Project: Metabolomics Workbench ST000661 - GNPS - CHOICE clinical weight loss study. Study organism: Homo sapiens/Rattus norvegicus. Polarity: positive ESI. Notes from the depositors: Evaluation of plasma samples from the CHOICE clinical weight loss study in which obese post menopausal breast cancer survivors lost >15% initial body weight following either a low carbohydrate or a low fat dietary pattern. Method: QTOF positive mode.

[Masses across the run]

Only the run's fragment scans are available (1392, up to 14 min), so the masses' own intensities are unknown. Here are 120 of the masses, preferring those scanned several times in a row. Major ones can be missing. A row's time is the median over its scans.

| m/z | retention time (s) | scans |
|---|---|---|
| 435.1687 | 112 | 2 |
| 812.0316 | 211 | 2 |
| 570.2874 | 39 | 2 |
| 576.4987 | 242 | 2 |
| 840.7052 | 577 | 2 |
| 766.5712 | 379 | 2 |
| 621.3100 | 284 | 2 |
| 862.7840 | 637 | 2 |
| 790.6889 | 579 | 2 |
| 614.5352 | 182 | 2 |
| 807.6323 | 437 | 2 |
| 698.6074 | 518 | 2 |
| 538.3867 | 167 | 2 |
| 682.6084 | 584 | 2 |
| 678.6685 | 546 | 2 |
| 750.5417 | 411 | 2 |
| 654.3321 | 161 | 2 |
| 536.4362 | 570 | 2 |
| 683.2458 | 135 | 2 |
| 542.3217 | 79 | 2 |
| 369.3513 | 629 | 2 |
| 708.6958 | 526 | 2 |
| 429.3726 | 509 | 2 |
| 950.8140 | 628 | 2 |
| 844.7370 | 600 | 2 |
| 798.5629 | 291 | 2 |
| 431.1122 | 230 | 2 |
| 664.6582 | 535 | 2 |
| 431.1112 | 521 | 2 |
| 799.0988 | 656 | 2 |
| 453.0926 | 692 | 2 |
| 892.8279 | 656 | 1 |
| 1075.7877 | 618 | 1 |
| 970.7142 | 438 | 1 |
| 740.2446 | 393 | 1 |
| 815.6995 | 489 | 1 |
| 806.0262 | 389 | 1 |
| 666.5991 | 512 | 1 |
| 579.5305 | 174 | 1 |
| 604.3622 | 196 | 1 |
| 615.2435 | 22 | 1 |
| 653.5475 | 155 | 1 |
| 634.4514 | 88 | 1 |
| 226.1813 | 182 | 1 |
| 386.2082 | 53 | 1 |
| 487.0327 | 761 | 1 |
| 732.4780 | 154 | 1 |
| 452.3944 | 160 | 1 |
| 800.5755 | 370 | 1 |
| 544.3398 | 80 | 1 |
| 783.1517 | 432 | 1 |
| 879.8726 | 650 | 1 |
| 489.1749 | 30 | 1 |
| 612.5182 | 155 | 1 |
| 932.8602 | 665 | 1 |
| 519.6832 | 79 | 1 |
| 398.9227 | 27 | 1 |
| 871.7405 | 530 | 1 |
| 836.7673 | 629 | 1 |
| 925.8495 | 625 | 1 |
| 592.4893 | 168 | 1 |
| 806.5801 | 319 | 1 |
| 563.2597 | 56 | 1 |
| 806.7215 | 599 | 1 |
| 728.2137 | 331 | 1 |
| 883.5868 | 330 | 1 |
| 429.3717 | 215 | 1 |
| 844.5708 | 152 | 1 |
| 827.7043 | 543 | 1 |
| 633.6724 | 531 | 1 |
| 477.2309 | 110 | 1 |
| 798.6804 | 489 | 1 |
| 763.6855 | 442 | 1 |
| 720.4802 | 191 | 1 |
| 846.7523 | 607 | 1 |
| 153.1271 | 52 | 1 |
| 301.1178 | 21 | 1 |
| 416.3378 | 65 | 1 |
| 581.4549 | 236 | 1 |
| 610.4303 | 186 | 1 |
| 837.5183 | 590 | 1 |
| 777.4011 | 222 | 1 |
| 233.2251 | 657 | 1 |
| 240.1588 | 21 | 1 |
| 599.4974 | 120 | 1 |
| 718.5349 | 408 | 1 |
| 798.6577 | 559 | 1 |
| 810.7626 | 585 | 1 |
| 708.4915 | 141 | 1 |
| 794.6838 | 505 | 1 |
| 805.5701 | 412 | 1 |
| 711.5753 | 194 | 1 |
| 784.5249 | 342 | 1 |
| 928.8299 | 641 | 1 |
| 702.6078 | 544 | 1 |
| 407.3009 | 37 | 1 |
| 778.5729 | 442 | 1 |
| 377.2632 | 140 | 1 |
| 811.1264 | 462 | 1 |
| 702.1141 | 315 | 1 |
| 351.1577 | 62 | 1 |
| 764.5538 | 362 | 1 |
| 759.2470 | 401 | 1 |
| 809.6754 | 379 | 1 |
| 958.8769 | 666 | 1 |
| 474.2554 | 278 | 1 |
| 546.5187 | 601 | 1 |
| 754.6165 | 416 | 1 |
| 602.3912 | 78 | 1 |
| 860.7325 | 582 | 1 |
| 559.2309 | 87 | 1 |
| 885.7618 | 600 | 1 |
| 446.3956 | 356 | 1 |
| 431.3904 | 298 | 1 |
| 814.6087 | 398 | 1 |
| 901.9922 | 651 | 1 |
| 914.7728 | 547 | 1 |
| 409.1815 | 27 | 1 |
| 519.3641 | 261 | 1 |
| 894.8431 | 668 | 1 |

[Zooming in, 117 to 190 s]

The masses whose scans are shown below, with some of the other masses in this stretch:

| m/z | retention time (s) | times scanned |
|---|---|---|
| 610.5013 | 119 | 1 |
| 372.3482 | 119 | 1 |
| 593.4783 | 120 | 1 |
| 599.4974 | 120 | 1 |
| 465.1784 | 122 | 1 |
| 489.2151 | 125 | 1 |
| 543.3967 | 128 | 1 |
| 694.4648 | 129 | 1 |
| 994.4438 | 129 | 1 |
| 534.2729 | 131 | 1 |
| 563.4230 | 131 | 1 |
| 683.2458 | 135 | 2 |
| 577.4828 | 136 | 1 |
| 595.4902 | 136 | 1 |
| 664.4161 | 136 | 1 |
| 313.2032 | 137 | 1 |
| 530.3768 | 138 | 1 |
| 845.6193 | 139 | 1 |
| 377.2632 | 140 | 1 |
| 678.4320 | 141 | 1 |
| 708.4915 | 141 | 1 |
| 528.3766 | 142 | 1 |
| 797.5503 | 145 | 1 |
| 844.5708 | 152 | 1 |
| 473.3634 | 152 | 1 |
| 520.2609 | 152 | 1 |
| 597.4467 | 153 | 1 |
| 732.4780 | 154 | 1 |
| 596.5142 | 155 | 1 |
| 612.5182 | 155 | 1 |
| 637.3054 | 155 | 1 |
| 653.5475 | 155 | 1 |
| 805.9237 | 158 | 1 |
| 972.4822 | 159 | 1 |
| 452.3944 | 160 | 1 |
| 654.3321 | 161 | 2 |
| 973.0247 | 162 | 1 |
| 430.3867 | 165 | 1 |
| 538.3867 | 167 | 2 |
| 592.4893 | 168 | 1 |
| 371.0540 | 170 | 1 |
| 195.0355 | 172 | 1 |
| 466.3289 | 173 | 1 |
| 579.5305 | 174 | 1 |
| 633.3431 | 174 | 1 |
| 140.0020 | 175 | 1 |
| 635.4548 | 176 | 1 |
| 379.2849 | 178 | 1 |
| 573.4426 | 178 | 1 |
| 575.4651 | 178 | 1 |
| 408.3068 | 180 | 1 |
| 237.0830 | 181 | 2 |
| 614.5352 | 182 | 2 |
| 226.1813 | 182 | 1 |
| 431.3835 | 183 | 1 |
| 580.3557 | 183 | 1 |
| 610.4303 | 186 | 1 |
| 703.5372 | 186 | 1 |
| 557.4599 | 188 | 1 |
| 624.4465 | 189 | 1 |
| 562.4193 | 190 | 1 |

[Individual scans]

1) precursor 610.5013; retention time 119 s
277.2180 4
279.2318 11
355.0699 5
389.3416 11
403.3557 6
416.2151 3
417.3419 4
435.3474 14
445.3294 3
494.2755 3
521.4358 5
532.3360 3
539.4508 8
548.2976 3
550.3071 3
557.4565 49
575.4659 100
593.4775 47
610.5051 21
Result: Likely formula C36H64O6 ([M+NH4]+, ion C36H68NO6+). (p = 0.96).
Fragment ions:
  279.2318 = C18H31O2+
  389.3416 = C26H45O2+
  403.3557 = C27H47O2+
  435.3474 = C27H47O4+
  521.4358 = C36H57O2+
  557.4565 = C36H61O4+
  575.4659 = C36H63O5+
  593.4775 = C36H65O6+
  610.5051 = C36H68NO6+ (precursor)

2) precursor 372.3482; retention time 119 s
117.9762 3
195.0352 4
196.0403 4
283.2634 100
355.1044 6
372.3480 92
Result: Tentative formulas, best first: C22H46NO3+, score 0.30.

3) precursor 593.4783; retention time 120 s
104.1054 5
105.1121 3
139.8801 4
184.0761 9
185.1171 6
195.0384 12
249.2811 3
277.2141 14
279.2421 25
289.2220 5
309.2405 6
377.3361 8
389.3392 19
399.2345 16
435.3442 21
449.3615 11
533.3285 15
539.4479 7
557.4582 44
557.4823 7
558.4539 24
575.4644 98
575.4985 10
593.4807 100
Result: Composition C36H65O6+; not identified further. A better scan would help confirm this.

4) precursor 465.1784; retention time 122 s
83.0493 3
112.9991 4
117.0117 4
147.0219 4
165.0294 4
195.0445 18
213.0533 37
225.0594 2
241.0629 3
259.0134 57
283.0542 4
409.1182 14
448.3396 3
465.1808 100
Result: Tentative formulas, best first: C21H29N4O6S+, score 0.20. Losses from the precursor: C4H8 to 409.1182.

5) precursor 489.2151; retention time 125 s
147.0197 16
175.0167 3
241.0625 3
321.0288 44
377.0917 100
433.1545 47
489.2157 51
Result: Best ion formula, uncertain: C23H39O7P2+. This ion alone may not settle the call. (p = 0.71).
Fragment ions:
  321.0288 = C11H15O7P2+
  377.0917 = C15H23O7P2+
  433.1545 = C19H31O7P2+
  489.2157 = C23H39O7P2+ (precursor)

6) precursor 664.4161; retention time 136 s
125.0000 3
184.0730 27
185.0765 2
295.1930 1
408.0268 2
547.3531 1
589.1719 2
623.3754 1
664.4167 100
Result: Best ion formula, uncertain: C33H63NO10P+.
Fragment ions:
  125.0000 = C2H6O4P+
  184.0730 = C5H15NO4P+
  547.3531 = C32H52O5P+
  664.4167 = C33H63NO10P+ (precursor)

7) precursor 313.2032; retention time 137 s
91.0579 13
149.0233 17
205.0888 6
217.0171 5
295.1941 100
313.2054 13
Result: Tentative formulas, best first: C16H30N2O2P+, score 0.44. Losses from the precursor: H2O to 295.1941.

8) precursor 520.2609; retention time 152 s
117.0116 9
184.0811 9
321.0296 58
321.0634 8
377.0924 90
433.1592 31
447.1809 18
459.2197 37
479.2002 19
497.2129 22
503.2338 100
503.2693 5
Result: Tentative formulas, best first: C33H34N3O3+, score 0.17.

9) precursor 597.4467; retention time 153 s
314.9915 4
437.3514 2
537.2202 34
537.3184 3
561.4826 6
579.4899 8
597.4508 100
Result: Best ion formula, uncertain: C36H62NaO5+. This ion alone may not settle the call.

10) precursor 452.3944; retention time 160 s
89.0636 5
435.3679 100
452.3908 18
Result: Tentatively CCCCCCCCCCCCCCOCCOCCOCCOCCOCCO or a related isomer (C24H50O6, [M+NH4]+). A better scan would help confirm this. (p = 0.57).
Fragment ions:
  435.3679 = C24H51O6+
  452.3908 = C24H54NO6+ (precursor)

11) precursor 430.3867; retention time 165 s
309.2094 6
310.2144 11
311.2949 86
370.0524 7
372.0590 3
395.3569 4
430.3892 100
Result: Composition C25H52NO4+; not identified further. A better scan would help confirm this. (p = 0.90).
Fragment ions:
  311.2949 = C20H39O2+
  430.3892 = C25H52NO4+ (precursor)
Ranked candidates:
  2-[2-[2-(methylamino)ethoxy]ethoxy]ethyl octadecanoate, CCCCCCCCCCCCCCCCCC(=O)OCCOCCOCCNC as [M+H]+, p=0.06
  bis(2-hydroxyethyl)-methyl-(2-octadecanoyloxyethyl)azanium, CCCCCCCCCCCCCCCCCC(=O)OCC[N+](C)(CCO)CCO as [M]+, p=0.04
  something else, p=0.90

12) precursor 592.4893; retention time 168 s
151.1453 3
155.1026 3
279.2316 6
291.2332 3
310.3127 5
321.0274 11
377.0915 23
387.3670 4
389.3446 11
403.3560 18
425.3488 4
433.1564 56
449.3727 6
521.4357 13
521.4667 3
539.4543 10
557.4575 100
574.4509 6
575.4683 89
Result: Likely formula C36H62O5 ([M+NH4]+, ion C36H66NO5+). (p = 0.83).
Fragment ions:
  279.2316 = C18H31O2+
  403.3560 = C27H47O2+
  521.4357 = C36H57O2+
  557.4575 = C36H61O4+
  575.4683 = C36H63O5+

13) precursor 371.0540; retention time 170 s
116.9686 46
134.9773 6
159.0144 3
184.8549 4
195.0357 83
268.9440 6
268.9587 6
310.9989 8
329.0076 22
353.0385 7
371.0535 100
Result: Reads as metal adduct ion. (p = 0.78)

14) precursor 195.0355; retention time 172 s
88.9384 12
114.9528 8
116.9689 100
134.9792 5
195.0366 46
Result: Reads as inorganic or metal-containing ion. (p = 0.80)

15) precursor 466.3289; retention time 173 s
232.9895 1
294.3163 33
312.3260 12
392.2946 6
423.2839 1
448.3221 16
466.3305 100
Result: Likely formula C23H48NO6P ([M+H]+, ion C23H49NO6P+). (p = 0.98).
Fragment ions:
  294.3163 = C20H40N+
  312.3260 = C20H42NO+
  392.2946 = C20H43NO4P+
  466.3305 = C23H49NO6P+ (precursor)

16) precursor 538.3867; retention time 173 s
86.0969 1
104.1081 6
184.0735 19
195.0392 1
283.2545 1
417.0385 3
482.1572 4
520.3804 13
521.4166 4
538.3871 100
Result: lysophosphatidylcholine; LPC 19:0; C27H56NO7P; [M+H]+.
Fragment ions:
  86.0969 = C5H12N+
  104.1081 = C5H14NO+
  184.0735 = C5H15NO4P+
  538.3871 = C27H57NO7P+ (precursor)

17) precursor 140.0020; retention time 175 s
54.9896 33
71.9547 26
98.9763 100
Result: Reads as inorganic or metal-containing ion. (p = 0.80)

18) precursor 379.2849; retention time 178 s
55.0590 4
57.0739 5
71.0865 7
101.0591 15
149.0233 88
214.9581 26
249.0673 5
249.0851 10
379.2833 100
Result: Tentative formulas, best first: C23H39O4+, score 0.42. Fragments with one fitting formula: 71.0865 C5H11+.

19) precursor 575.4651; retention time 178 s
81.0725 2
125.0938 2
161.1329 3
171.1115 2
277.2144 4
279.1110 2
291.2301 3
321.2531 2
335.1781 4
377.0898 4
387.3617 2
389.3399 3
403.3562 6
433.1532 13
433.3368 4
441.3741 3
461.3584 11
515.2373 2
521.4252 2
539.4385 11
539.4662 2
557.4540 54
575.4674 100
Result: Best ion formula, uncertain: C36H63O5+. (p = 0.54).
Fragment ions:
  161.1329 = C12H17+
  389.3399 = C26H45O2+
  403.3562 = C27H47O2+
  441.3741 = C30H49O2+
  557.4540 = C36H61O4+
  575.4674 = C36H63O5+ (precursor)

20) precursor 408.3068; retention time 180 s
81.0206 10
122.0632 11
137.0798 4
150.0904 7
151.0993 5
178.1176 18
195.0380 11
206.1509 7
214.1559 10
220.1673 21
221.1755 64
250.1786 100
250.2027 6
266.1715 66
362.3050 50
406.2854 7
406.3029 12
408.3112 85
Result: No annotation.

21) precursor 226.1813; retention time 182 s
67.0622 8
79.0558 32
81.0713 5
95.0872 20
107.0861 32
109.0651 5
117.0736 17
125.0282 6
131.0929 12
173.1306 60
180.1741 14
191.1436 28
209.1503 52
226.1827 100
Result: Fragments with one fitting formula: 109.0651 C7H9O+, 107.0861 C8H11+.

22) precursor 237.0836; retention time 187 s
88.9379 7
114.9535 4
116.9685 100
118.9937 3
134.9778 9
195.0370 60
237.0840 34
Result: Reads as inorganic or metal-containing ion. (p = 0.93)

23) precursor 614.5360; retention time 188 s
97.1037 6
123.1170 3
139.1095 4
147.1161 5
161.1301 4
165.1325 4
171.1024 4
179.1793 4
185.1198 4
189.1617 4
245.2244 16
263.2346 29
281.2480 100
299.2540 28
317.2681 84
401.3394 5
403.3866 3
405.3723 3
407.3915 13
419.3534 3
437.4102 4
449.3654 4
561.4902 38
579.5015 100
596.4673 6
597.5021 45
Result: Likely formula C36H68O6 ([M+NH4]+, ion C36H72NO6+). (p = 0.89).
Fragment ions:
  147.1161 = C11H15+
  171.1024 = C9H15O3+
  281.2480 = C18H33O2+
  317.2681 = C18H37O4+
  561.4902 = C36H65O4+
  579.5015 = C36H67O5+

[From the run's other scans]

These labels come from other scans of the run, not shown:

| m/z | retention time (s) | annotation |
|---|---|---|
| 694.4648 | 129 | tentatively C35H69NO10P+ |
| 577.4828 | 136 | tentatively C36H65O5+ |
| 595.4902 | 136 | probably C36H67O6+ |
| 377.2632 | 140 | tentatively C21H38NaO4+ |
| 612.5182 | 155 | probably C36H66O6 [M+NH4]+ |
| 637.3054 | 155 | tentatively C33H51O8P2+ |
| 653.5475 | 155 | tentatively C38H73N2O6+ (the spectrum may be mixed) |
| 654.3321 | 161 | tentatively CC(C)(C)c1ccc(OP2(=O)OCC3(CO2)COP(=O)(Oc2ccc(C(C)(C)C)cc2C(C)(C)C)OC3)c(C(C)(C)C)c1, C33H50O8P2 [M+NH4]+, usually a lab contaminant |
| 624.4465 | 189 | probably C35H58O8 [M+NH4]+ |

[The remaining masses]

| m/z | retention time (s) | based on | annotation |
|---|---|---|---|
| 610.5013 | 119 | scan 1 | probably C36H64O6 [M+NH4]+ |
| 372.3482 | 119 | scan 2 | unknown |
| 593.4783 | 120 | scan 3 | probably C36H65O6+ |
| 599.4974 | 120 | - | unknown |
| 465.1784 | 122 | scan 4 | unknown |
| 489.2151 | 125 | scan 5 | tentatively C23H39O7P2+ |
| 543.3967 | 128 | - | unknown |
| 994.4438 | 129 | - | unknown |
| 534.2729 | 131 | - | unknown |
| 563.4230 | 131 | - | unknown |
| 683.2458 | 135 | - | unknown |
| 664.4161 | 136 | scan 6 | tentatively C33H63NO10P+ |
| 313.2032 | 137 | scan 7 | unknown |
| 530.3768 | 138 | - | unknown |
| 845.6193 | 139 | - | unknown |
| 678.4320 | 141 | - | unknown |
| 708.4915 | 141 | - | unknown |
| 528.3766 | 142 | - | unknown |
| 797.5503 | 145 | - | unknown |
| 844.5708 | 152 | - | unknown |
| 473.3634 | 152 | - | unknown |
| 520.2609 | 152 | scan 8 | unknown |
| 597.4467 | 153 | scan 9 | tentatively C36H62NaO5+ |
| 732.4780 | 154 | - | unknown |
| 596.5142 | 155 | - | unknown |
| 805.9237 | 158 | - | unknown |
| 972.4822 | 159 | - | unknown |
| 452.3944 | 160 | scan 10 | tentatively CCCCCCCCCCCCCCOCCOCCOCCOCCOCCO or an isomer, C24H50O6 [M+NH4]+, usually a lab contaminant |
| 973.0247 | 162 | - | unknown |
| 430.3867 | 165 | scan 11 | probably C25H52NO4+ |
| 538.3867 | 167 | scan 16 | LPC 19:0, C27H56NO7P [M+H]+ |
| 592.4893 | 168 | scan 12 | probably C36H62O5 [M+NH4]+ |
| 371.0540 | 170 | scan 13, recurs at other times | probably a metal adduct ion (perhaps background, or a peak's tail) |
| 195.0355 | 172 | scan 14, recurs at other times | probably an inorganic or metal-containing ion (perhaps background, or a peak's tail) |
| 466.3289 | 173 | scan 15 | probably C23H48NO6P [M+H]+ |
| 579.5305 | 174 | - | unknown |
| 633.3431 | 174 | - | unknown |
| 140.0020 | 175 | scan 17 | probably an inorganic or metal-containing ion |
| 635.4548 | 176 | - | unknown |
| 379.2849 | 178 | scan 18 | unknown |
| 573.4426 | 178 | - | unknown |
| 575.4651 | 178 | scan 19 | tentatively C36H63O5+ |
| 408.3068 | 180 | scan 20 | unknown |
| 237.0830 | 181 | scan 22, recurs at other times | probably an inorganic or metal-containing ion (perhaps background, or a peak's tail) |
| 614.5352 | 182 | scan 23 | probably C36H68O6 [M+NH4]+ |
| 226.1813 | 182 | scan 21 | unknown |
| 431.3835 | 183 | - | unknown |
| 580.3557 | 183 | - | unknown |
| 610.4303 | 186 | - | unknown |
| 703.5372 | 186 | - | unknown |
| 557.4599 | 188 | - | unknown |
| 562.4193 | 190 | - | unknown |